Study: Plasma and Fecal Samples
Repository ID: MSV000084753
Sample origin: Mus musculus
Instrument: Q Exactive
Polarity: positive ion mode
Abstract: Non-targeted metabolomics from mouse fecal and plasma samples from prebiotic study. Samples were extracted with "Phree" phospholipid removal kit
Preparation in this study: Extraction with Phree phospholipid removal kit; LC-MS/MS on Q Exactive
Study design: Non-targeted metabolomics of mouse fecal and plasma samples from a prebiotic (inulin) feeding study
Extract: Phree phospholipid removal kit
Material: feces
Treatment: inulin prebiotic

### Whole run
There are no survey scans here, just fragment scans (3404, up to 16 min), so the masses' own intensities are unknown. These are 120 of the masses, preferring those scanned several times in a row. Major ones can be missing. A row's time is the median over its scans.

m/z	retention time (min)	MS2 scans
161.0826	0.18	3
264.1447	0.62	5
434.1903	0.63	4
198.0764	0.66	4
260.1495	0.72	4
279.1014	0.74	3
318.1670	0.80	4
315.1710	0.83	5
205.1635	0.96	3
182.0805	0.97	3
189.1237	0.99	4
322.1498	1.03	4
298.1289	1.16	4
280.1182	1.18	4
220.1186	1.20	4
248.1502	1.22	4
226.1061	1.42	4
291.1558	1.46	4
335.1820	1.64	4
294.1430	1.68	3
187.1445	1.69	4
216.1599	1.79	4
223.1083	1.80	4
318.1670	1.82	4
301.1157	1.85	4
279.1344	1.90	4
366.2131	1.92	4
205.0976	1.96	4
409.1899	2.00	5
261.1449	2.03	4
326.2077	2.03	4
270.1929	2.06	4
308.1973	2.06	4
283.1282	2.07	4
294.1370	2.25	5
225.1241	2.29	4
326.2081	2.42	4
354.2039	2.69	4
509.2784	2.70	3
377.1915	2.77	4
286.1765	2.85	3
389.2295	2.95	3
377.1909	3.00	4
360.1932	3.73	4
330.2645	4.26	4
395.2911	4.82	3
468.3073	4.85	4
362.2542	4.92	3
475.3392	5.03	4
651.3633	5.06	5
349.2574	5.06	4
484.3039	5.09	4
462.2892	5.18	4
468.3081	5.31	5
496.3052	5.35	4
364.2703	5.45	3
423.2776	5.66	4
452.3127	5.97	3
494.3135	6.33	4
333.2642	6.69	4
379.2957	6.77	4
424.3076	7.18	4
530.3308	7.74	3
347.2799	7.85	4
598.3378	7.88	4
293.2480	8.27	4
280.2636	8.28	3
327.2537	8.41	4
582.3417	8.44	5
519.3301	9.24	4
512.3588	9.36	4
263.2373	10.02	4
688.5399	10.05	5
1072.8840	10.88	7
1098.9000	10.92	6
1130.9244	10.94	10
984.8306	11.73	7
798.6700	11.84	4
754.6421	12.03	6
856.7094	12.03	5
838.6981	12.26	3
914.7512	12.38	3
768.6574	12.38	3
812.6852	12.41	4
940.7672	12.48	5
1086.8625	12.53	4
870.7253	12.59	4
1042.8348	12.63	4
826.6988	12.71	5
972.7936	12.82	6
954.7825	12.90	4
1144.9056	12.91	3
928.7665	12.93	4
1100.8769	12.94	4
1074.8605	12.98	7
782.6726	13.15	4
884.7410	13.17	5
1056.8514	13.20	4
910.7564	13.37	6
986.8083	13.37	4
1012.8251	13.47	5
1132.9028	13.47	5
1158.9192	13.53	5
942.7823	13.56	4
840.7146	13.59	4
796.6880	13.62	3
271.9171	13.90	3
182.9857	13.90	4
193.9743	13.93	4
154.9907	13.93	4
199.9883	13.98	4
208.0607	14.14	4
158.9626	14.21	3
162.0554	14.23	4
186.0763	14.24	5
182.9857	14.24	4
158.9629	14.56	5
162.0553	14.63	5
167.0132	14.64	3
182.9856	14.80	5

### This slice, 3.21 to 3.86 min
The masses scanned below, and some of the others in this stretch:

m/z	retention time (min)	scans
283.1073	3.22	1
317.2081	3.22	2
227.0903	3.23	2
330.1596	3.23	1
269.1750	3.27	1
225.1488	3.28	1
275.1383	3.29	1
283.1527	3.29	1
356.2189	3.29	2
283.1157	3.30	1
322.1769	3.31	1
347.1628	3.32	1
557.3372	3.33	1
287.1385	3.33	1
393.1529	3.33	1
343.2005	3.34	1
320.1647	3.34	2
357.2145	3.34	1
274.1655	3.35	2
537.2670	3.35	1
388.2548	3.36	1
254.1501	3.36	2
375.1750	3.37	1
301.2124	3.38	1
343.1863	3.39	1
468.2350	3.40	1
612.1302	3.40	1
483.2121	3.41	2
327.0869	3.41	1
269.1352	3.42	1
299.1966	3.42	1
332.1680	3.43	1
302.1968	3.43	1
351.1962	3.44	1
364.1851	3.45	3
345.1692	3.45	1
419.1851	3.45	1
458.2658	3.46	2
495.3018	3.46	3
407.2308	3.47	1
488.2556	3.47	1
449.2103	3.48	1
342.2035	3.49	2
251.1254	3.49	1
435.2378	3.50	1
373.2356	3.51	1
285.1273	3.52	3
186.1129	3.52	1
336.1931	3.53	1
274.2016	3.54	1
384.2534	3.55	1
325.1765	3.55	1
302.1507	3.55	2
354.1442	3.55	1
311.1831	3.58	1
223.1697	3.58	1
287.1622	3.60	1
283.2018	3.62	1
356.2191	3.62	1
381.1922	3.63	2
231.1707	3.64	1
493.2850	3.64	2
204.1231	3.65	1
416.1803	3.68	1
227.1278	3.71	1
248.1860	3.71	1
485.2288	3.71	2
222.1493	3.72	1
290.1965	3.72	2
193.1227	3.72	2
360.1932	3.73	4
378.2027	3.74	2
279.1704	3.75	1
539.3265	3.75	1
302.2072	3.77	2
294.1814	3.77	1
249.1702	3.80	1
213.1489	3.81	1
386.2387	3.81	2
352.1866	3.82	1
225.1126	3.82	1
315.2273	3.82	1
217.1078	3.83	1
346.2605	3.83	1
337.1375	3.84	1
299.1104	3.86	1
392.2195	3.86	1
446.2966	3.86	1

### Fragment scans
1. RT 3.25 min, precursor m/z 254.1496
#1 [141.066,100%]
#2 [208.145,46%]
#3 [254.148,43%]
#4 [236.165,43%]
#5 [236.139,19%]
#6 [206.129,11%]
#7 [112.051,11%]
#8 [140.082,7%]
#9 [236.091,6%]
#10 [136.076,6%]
Best ion formula, uncertain: C12H20N3O3+.
Peaks:
- 254.148 C12H20N3O3+ precursor
- 236.139 C12H18N3O2+ (H2O lost)
- 208.145 C11H18N3O+ (CH2O2 lost)
- 206.129 C11H16N3O+ (CH4O2 lost)
- 141.066 C6H9N2O2+ (C6H11NO lost)
- 140.082 C6H10N3O+ (C6H10O2 lost)
- 136.076 C8H10NO+ (C4H10N2O2 lost)
- 112.051 C4H6N3O+ (C8H14O2 lost)

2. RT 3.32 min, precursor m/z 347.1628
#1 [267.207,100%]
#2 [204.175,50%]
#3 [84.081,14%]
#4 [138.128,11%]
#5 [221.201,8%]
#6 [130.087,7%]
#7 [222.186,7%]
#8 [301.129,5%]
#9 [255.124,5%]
Mass differences fit SO3 to 267.207. By mass alone: 138.128 C9H16N+, 130.087 C6H12NO2+, 84.081 C5H10N+.

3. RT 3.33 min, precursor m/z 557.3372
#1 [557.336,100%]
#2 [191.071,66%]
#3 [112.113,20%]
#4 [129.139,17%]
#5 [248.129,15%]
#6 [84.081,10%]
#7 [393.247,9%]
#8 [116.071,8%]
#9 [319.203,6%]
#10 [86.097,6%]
Best ion formula, uncertain: C30H45N4O6+.
Peaks:
- 557.336 C30H45N4O6+ precursor
- 393.247 C29H31N+•
- 319.203 C18H27N2O3+
- 248.129 C14H18NO3+
- 191.071 C11H11O3+
- 129.139 C7H17N2+
- 116.071 C5H10NO2+
- 112.113 C7H14N+
- 86.097 C5H12N+
- 84.081 C5H10N+

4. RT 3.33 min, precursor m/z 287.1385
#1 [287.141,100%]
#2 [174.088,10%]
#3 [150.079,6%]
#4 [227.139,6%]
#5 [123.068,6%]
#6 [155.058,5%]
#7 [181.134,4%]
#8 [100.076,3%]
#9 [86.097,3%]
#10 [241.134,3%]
Likely formula C16H18N2O3 ([M+H]+, ion C16H19N2O3+). A better scan would help confirm this.
Peaks:
- 287.141 C16H19N2O3+ precursor
- 241.134 C15H17N2O+ (CH2O2 lost)
- 155.058 C7H9NO3+•
- 150.079 C8H10N2O+•
- 123.068 C7H9NO+•
- 100.076 C5H10NO+ (C11H9NO2 lost)
- 86.097 C5H12N+

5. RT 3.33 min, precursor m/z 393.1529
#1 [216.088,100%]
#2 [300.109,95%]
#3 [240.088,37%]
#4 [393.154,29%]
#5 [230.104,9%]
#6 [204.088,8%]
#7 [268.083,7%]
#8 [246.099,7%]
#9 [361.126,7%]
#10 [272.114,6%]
Tentatively COC(=O)NC(C(=O)OC)C(O)Cc1c(C)nc2n(C)c3nc[nH]c3c(=O)n12 (C16H20N6O6, [M+H]+). Likely class: Carboxylic acids and derivatives.
Ranked candidates for C16H20N6O6 [M+H]+:
- COC(=O)NC(C(=O)OC)C(O)Cc1c(C)nc2n(C)c3nc[nH]c3c(=O)n12 (67%)
- COC(=O)NC(CC(O)c1c(C)nc2n(C)c3nc[nH]c3c(=O)n12)C(=O)OC (in silico) (3%)
- other (30%)
Peaks:
- 393.154 C16H21N6O6+ precursor
- 361.126 C15H17N6O5+ (CH4O lost)
- 300.109 C14H14N5O3+ (C2H7NO3 lost)

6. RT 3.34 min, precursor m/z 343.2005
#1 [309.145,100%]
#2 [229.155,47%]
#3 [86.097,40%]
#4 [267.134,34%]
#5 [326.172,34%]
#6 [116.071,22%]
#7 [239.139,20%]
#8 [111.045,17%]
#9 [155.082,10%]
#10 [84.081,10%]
Best ion formula, uncertain: C15H27N4O5+.
Peaks:
- 326.172 C15H24N3O5+ (NH3 lost)
- 267.134 C13H19N2O4+ (C2H8N2O lost)
- 239.139 C12H19N2O3+ (C3H8N2O2 lost)
- 229.155 C11H21N2O3+ (C4H6N2O2 lost)
- 155.082 C7H11N2O2+ (C8H16N2O3 lost)
- 116.071 C5H10NO2+
- 111.045 C6H7O2+
- 86.097 C5H12N+
- 84.081 C5H10N+

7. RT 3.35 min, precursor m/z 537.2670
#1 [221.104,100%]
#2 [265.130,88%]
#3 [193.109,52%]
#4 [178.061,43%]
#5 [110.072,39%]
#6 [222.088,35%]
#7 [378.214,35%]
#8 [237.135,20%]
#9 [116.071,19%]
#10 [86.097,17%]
By mass alone: 116.071 C5H10NO2+, 86.097 C5H12N+.

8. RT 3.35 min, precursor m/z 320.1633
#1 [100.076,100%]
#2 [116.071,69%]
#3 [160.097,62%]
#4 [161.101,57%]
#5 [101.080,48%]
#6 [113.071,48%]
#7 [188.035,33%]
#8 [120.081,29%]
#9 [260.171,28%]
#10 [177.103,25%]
Likely formula C13H25N3O4S ([M+H]+, ion C13H26N3O4S+). A better scan would help confirm this.
Peaks:
- 177.103 C10H13N2O+
- 161.101 C8H17OS+ (C5H9N3O3 lost)
- 160.097 C7H14NO3+ (C6H12N2OS lost)
- 120.081 C8H10N+
- 116.071 C5H10NO2+
- 113.071 C5H9N2O+
- 100.076 C5H10NO+

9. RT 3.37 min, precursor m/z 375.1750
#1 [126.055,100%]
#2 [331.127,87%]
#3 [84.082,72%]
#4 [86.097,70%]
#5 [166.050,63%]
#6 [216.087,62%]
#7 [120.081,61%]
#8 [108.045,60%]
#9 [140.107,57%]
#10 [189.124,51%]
Tentative formulas, best first: C16H27N2O8+, score 0.52. The first would be C16H26N2O8 as [M+H]+. Assuming C16H27N2O8+: fragments: 216.087 C9H14NO5+, 189.124 C8H17N2O3+, 166.050 C8H8NO3+, 140.107 C8H14NO+, 126.055 C6H8NO2+, 120.081 C8H10N+, 108.045 C6H6NO+, 86.097 C5H12N+, 84.082 C5H10N+.

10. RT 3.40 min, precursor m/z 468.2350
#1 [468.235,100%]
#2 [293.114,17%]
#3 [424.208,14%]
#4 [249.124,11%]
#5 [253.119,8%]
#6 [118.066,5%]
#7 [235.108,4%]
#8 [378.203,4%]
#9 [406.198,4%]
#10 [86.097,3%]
Best ion formula, uncertain: C22H34N3O8+. Another ion of the same compound would help confirm this.
Peaks:
- 468.235 C22H34N3O8+ precursor
- 424.208 C20H30N3O7+ (C2H4O lost)
- 406.198 C20H28N3O6+ (C2H6O2 lost)
- 378.203 C19H28N3O5+ (C3H6O3 lost)
- 293.114 C14H17N2O5+ (C8H17NO3 lost)
- 253.119 C12H17N2O4+
- 249.124 C13H17N2O3+
- 235.108 C12H15N2O3+
- 118.066 C8H8N+
- 86.097 C5H12N+

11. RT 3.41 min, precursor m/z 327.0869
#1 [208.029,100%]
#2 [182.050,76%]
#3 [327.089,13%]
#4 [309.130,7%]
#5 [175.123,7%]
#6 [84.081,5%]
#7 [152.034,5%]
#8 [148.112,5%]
Tentatively CSc1nc(NC(=O)NC(C(=O)O)C(C)O)c2[nH]cnc2n1 (C11H14N6O4S, [M+H]+).
Ranked candidates for C11H14N6O4S [M+H]+:
- CSc1nc(NC(=O)NC(C(=O)O)C(C)O)c2[nH]cnc2n1 (54%)
- other (46%)
Peaks:
- 327.089 C11H15N6O4S+ precursor
- 208.029 C7H6N5OS+ (C4H9NO3 lost)
- 182.050 C6H8N5S+ (C5H7NO4 lost)
- 152.034 C7H6NO3+ (C4H9N5OS lost)
- 84.081 C5H10N+

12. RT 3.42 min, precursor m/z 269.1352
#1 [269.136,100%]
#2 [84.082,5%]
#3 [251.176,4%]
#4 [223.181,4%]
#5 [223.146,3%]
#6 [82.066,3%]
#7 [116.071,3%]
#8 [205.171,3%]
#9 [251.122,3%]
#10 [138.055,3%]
By mass alone: 116.071 C5H10NO2+.

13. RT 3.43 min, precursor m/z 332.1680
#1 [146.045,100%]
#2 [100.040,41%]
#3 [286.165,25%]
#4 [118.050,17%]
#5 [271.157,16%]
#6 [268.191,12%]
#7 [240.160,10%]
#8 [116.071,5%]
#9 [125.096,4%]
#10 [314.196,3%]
By mass alone: 118.050 C4H8NO3+, 116.071 C5H10NO2+, 100.040 C4H6NO2+. Tentative formulas, best first: C13H27NNaO7+, score 0.10.

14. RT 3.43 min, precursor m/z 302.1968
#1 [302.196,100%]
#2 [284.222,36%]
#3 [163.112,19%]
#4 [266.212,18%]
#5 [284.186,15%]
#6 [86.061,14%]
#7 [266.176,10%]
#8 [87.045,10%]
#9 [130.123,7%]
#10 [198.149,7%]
Likely formula C15H27NO5 ([M+H]+, ion C15H28NO5+).
Peaks:
- 302.196 C15H28NO5+ precursor
- 284.186 C15H26NO4+ (H2O lost)
- 266.176 C15H24NO3+ (2 H2O lost)
- 198.149 C11H20NO2+ (C4H8O3 lost)
- 163.112 C11H15O+
- 130.123 C7H16NO+ (C8H12O4 lost)
- 87.045 C4H7O2+
- 86.061 C4H8NO+

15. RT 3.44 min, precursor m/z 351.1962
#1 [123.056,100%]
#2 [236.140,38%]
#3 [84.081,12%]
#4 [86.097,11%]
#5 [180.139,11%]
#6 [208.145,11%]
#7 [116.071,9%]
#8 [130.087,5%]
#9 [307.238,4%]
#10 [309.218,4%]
By mass alone: 123.056 C6H7N2O+, 116.071 C5H10NO2+, 86.097 C5H12N+, 84.081 C5H10N+.

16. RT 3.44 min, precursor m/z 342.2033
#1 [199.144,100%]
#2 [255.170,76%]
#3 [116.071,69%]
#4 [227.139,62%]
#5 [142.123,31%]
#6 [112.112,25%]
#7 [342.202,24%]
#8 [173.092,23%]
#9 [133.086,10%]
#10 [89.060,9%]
Likely formula C16H27N3O5 ([M+H]+, ion C16H28N3O5+).
Peaks:
- 342.202 C16H28N3O5+ precursor
- 255.170 C13H23N2O3+ (C3H5NO2 lost)
- 227.139 C11H19N2O3+ (C5H9NO2 lost)
- 199.144 C10H19N2O2+ (C6H9NO3 lost)
- 173.092 C7H13N2O3+ (C9H15NO2 lost)
- 142.123 C8H16NO+
- 133.086 C6H13O3+
- 116.071 C5H10NO2+
- 112.112 C7H14N+
- 89.060 C4H9O2+

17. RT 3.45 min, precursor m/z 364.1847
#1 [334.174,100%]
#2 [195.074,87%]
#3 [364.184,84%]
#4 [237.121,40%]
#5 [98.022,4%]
Elutes with scan 16, and together they fit one molecule, C16H27N3O5, as [M+H]+ there and [M+Na]+ here. The ion is then C16H27N3NaO5+.
Peaks:
- 364.184 C16H27N3NaO5+ precursor
- 334.174 C15H25N3NaO4+ (CH2O lost)
- 237.121 C10H18N2NaO3+ (C6H9NO2 lost)
- 195.074 C7H12N2NaO3+ (C9H15NO2 lost)
- 98.022 C2H5NNaO2+

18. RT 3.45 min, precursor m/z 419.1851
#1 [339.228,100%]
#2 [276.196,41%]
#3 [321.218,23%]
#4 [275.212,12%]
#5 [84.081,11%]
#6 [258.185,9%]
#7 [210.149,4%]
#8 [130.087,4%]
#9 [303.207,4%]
Mass differences fit SO3 to 339.228. By mass alone: 84.081 C5H10N+. Tentative formulas, best first: C18H31N2O7S+, score 0.37.

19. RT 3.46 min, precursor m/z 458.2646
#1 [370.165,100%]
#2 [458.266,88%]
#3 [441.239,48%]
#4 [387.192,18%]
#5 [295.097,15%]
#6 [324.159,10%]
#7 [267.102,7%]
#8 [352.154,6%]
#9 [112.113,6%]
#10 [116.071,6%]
Best ion formula, uncertain: C25H36N3O5+. A better scan would help confirm this.
Peaks:
- 458.266 C25H36N3O5+ precursor
- 441.239 C25H33N2O5+ (NH3 lost)
- 387.192 C21H27N2O5+ (C4H9N lost)
- 370.165 C21H24NO5+ (C4H12N2 lost)
- 324.159 C20H22NO3+ (C5H14N2O2 lost)
- 267.102 C17H15O3+ (C8H21N3O2 lost)
- 116.071 C5H10NO2+
- 112.113 C7H14N+

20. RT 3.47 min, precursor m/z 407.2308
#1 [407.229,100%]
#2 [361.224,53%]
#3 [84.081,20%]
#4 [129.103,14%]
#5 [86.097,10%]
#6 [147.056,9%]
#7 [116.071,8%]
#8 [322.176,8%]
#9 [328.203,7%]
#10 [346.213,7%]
By mass alone: 129.103 C6H13N2O+, 116.071 C5H10NO2+, 86.097 C5H12N+, 84.081 C5H10N+. Tentative formulas, best first: C20H31N4O5+, score 0.28.

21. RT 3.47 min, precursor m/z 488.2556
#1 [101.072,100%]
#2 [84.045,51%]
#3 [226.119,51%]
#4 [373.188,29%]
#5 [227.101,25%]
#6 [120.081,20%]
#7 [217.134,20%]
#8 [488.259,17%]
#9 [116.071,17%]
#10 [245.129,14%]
By mass alone: 120.081 C8H10N+, 116.071 C5H10NO2+, 101.072 C4H9N2O+, 84.045 C4H6NO+.

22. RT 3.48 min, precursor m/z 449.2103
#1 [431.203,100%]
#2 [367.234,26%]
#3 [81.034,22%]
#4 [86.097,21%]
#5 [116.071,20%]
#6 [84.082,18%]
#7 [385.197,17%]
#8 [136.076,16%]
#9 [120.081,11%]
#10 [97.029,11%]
By mass alone: 136.076 C8H10NO+, 120.081 C8H10N+, 116.071 C5H10NO2+, 97.029 C5H5O2+, 86.097 C5H12N+, 84.082 C5H10N+, 81.034 C5H5O+.

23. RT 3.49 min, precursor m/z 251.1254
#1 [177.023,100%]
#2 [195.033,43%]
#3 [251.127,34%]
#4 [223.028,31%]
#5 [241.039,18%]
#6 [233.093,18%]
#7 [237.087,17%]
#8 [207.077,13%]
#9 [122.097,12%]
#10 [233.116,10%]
Likely formula C12H20O4 ([M+Na]+, ion C12H20NaO4+). Much of the strong signal is not assigned to this ion.

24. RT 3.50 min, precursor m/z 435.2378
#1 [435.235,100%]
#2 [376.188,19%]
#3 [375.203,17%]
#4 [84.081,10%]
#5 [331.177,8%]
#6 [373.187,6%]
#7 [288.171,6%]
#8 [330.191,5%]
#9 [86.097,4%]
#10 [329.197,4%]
By mass alone: 86.097 C5H12N+, 84.081 C5H10N+.

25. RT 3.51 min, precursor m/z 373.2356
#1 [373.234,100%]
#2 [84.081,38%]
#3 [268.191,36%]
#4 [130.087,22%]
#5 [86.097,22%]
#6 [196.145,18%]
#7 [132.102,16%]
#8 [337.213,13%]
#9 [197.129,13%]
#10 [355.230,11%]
By mass alone: 132.102 C6H14NO2+, 130.087 C6H12NO2+, 86.097 C5H12N+, 84.081 C5H10N+.

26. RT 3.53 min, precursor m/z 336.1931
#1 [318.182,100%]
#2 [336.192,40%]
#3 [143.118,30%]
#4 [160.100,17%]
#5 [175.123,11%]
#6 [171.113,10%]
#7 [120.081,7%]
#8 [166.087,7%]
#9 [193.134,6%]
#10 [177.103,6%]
Likely formula C17H25N3O4 ([M+H]+, ion C17H26N3O4+).
Ranked candidates for C17H25N3O4 [M+H]+:
- Gly-Leu-Phe, CC(C)CC(NC(=O)CN)C(=O)NC(Cc1ccccc1)C(=O)O (13%)
- CC(C)CC(N)C(=O)N(C(=O)CN)C(Cc1ccccc1)C(=O)O (4%)
- other (83%)
Peaks:
- 336.192 C17H26N3O4+ precursor
- 318.182 C17H24N3O3+ (H2O lost)
- 193.134 C11H17N2O+ (C6H9NO3 lost)
- 177.103 C10H13N2O+ (C7H13NO3 lost)
- 175.123 C11H15N2+ (C6H11NO4 lost)
- 171.113 C8H15N2O2+ (C9H11NO2 lost)
- 166.087 C9H12NO2+ (C8H14N2O2 lost)
- 160.100 C10H12N2+•
- 143.118 C7H15N2O+ (C10H11NO3 lost)
- 120.081 C8H10N+

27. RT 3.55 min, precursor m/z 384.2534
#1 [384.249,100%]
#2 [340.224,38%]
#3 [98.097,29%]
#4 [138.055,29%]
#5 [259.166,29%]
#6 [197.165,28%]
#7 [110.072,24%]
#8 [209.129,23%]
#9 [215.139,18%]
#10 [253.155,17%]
By mass alone: 98.097 C6H12N+.

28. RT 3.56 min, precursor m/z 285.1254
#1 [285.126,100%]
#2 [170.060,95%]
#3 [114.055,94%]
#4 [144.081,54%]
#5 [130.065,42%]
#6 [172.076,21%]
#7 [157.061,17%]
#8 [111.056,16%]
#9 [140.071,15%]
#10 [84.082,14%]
By mass alone: 157.061 C6H9N2O3+, 144.081 C10H10N+, 130.065 C9H8N+, 114.055 C5H8NO2+, 111.056 C5H7N2O+, 84.082 C5H10N+.

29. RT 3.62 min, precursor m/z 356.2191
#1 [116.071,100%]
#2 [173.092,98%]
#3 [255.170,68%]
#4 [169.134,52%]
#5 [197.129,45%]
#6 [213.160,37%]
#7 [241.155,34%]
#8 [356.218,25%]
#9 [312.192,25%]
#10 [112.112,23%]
Best ion formula, uncertain: C17H30N3O5+.
Peaks:
- 356.218 C17H30N3O5+ precursor
- 312.192 C15H26N3O4+ (C2H4O lost)
- 255.170 C13H23N2O3+ (C4H7NO2 lost)
- 241.155 C12H21N2O3+ (C5H9NO2 lost)
- 213.160 C11H21N2O2+ (C6H9NO3 lost)
- 197.129 C10H17N2O2+ (C7H13NO3 lost)
- 173.092 C7H13N2O3+ (C10H17NO2 lost)
- 169.134 C9H17N2O+ (C8H13NO4 lost)
- 116.071 C5H10NO2+
- 112.112 C7H14N+

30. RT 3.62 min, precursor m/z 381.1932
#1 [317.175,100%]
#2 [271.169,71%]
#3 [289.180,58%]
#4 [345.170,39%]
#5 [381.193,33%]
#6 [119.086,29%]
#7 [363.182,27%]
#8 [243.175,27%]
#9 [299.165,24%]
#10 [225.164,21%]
Mass differences fit H2O to 363.182. By mass alone: 119.086 C9H11+. Tentative formulas, best first: C21H25N4O3+, score 0.40.

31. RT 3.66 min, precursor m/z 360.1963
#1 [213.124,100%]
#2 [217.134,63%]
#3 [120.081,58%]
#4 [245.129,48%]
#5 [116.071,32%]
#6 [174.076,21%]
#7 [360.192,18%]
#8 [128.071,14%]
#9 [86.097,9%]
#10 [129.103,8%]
By mass alone: 129.103 C6H13N2O+, 128.071 C6H10NO2+, 120.081 C8H10N+, 116.071 C5H10NO2+, 86.097 C5H12N+. Tentative formulas, best first: C16H30N3O4S+, score 0.17.

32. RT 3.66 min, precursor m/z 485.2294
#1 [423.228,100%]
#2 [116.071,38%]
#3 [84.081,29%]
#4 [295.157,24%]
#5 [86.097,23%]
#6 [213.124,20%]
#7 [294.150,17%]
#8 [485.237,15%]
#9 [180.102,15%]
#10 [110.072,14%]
Best ion formula, uncertain: C26H33N2O7+.
Peaks:
- 423.228 C25H31N2O4+ (CH2O3 lost)
- 295.157 C19H21NO2+•
- 294.150 C19H20NO2+ (C7H13NO5 lost)
- 213.124 C10H17N2O3+
- 180.102 C10H14NO2+
- 116.071 C5H10NO2+
- 86.097 C5H12N+
- 84.081 C5H10N+

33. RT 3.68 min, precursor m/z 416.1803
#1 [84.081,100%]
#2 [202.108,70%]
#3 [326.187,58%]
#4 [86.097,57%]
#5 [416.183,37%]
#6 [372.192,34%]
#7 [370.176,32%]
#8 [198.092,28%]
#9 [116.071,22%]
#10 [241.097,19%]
Best ion formula, uncertain: C21H26N3O6+.
Peaks:
- 416.183 C21H26N3O6+ precursor
- 372.192 C20H26N3O4+ (CO2 lost)
- 370.176 C20H24N3O4+ (CH2O2 lost)
- 326.187 C19H24N3O2+ (C2H2O4 lost)
- 241.097 C14H13N2O2+ (C7H13NO4 lost)
- 202.108 C9H16NO4+
- 198.092 C13H12NO+
- 116.071 C5H10NO2+
- 86.097 C5H12N+
- 84.081 C5H10N+

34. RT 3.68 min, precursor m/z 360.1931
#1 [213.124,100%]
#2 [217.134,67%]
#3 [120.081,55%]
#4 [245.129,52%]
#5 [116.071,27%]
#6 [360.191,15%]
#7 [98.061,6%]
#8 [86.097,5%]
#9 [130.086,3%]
Likely Phe-Pro-Pro, NC(Cc1ccccc1)C(=O)N1CCCC1C(=O)N1CCCC1C(=O)O or a close isomer (C19H25N3O4, [M+H]+). Likely class: Polypeptides.
Peaks:
- 360.191 C19H26N3O4+ precursor
- 245.129 C14H17N2O2+ (C5H9NO2 lost)
- 217.134 C13H17N2O+ (C6H9NO3 lost)
- 213.124 C10H17N2O3+ (C9H9NO lost)
- 120.081 C8H10N+
- 116.071 C5H10NO2+
- 98.061 C5H8NO+
- 86.097 C5H12N+

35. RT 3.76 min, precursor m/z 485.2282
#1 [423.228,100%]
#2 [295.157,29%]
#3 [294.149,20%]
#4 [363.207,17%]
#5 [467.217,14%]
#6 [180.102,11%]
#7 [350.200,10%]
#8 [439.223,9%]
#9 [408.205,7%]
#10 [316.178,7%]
Mass differences fit H2O to 467.217. Tentative formulas, best first: C26H33N2O7+, score 0.88. The first would be C26H32N2O7 as [M+H]+. Assuming C26H33N2O7+: peaks explained: 467.217 C26H31N2O6+, 439.223 C25H31N2O5+, 423.228 C25H31N2O4+, 363.207 C23H27N2O2+, 294.149 C19H20NO2+, 180.102 C10H14NO2+.

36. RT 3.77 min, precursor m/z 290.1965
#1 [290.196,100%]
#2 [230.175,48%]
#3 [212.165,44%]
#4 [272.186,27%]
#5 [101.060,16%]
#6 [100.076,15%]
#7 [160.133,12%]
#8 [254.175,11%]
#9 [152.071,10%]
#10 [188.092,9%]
Likely formula C14H27NO5 ([M+H]+, ion C14H28NO5+).
Peaks:
- 290.196 C14H28NO5+ precursor
- 272.186 C14H26NO4+ (H2O lost)
- 254.175 C14H24NO3+ (2 H2O lost)
- 230.175 C12H24NO3+ (C2H4O2 lost)
- 212.165 C12H22NO2+ (C2H6O3 lost)
- 188.092 C8H14NO4+ (C6H14O lost)
- 160.133 C8H18NO2+ (C6H10O3 lost)
- 152.071 C8H10NO2+
- 101.060 C5H9O2+ (C9H19NO3 lost)
- 100.076 C5H10NO+ (C9H18O4 lost)

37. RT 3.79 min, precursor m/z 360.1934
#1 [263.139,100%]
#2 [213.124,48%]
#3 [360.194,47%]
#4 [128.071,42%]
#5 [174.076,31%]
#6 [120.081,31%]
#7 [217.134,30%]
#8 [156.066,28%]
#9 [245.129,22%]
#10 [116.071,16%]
Likely Pro-Pro-Phe, O=C(O)C(Cc1ccccc1)NC(=O)C1CCCN1C(=O)C1CCCN1 or a close isomer (C19H25N3O4, [M+H]+). Likely class: Polypeptides.
Peaks:
- 360.194 C19H26N3O4+ precursor
- 263.139 C14H19N2O3+ (C5H7NO lost)
- 245.129 C14H17N2O2+ (C5H9NO2 lost)
- 217.134 C13H17N2O+ (C6H9NO3 lost)
- 213.124 C10H17N2O3+ (C9H9NO lost)
- 174.076 C7H12NO4+ (C12H14N2 lost)
- 156.066 C7H10NO3+
- 128.071 C6H10NO2+
- 120.081 C8H10N+
- 116.071 C5H10NO2+

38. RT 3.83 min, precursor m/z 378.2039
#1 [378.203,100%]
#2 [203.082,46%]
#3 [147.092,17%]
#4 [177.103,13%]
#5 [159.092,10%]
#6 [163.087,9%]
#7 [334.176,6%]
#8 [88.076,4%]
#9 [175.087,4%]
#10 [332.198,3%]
Best ion formula, uncertain: C19H28N3O5+. The call may need more than this one scan.
Ranked candidates for C19H27N3O5 [M+H]+:
- Tyr-Pro-Val, CC(C)C(NC(=O)C1CCCN1C(=O)C(N)Cc1ccc(O)cc1)C(=O)O (33%)
- other (67%)
Peaks:
- 378.203 C19H28N3O5+ precursor
- 334.176 C17H24N3O4+ (C2H4O lost)
- 332.198 C18H26N3O3+ (CH2O2 lost)
- 203.082 C11H11N2O2+ (C8H17NO3 lost)
- 177.103 C10H13N2O+
- 175.087 C10H11N2O+
- 163.087 C9H11N2O+
- 159.092 C10H11N2+
- 147.092 C9H11N2+
- 88.076 C4H10NO+

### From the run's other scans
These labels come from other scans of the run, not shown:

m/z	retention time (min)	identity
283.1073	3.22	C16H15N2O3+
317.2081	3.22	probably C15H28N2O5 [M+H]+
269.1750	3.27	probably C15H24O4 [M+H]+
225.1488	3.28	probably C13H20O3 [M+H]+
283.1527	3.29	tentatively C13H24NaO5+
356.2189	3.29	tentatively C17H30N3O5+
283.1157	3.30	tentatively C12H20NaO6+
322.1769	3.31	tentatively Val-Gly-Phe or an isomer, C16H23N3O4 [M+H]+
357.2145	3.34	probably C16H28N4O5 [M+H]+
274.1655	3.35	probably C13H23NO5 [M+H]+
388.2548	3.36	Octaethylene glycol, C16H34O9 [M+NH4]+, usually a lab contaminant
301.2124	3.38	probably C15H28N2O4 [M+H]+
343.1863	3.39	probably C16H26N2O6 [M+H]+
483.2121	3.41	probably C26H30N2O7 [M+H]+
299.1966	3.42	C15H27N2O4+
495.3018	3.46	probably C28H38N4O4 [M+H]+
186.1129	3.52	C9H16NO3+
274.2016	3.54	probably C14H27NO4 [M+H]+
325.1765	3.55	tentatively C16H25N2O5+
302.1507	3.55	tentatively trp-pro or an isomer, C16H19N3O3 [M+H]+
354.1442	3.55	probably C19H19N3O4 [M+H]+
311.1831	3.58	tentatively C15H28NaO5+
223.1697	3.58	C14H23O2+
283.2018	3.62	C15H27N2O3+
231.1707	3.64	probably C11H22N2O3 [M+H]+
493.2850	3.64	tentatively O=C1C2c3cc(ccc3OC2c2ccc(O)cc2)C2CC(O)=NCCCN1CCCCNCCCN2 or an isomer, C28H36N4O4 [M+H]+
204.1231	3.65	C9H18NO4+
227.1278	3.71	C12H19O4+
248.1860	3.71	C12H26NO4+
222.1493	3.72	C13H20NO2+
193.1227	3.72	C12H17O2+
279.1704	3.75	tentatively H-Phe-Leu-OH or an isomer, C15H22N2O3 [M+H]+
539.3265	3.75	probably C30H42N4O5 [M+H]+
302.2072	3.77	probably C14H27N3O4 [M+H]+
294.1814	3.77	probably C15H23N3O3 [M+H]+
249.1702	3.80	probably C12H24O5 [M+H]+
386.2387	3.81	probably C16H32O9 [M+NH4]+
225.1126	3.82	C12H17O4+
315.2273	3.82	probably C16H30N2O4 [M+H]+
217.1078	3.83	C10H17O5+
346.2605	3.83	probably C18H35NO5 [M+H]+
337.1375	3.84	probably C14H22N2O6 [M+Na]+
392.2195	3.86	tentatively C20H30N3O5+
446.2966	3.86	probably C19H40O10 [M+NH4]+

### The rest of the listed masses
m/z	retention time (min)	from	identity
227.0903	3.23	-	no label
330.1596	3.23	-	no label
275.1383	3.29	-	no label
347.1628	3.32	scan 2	no label
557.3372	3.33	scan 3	tentatively C30H45N4O6+
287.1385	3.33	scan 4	probably C16H18N2O3 [M+H]+
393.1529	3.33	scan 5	tentatively COC(=O)NC(C(=O)OC)C(O)Cc1c(C)nc2n(C)c3nc[nH]c3c(=O)n12, C16H20N6O6 [M+H]+
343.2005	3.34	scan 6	tentatively C15H27N4O5+
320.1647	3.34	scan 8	probably C13H25N3O4S [M+H]+
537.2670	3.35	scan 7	no label
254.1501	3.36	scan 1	tentatively C12H20N3O3+
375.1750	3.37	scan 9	no label
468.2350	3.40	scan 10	tentatively C22H34N3O8+
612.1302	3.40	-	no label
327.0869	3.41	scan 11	tentatively CSc1nc(NC(=O)NC(C(=O)O)C(C)O)c2[nH]cnc2n1, C11H14N6O4S [M+H]+
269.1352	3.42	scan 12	no label
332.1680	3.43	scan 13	no label
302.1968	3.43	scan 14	probably C15H27NO5 [M+H]+
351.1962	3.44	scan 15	no label
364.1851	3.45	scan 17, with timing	probably [M+Na]+ of the molecule that gives 342.2035 (C16H27N3O5)
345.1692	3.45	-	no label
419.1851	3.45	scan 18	no label
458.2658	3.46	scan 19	tentatively C25H36N3O5+
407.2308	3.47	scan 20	no label
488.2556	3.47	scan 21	no label
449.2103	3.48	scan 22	no label
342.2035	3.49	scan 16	probably C16H27N3O5 [M+H]+
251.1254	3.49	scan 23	probably C12H20O4 [M+Na]+ (the spectrum may be mixed)
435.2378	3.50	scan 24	no label
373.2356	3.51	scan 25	no label
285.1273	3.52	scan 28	no label
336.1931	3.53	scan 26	probably C17H25N3O4 [M+H]+
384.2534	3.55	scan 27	no label
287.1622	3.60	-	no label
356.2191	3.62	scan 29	tentatively C17H30N3O5+
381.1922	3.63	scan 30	no label
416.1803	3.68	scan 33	tentatively C21H26N3O6+
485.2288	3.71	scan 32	tentatively C26H33N2O7+
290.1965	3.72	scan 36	probably C14H27NO5 [M+H]+
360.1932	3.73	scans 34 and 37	likely Phe-Pro-Pro or an isomer, C19H25N3O4 [M+H]+
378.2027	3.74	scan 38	tentatively C19H28N3O5+
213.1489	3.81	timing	probably [M+H-2H2O]+ of the molecule that gives 249.1702 (C12H24O5)
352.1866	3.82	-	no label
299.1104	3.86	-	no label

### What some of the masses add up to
- At 3.49 min, 2 masses probably come from one molecule, C16H27N3O5: 342.2035 [M+H]+ and 364.1851 [M+Na]+.
- At 3.80 min, 2 masses probably come from one molecule, C12H24O5: 249.1702 [M+H]+ and 213.1489 [M+H-2H2O]+.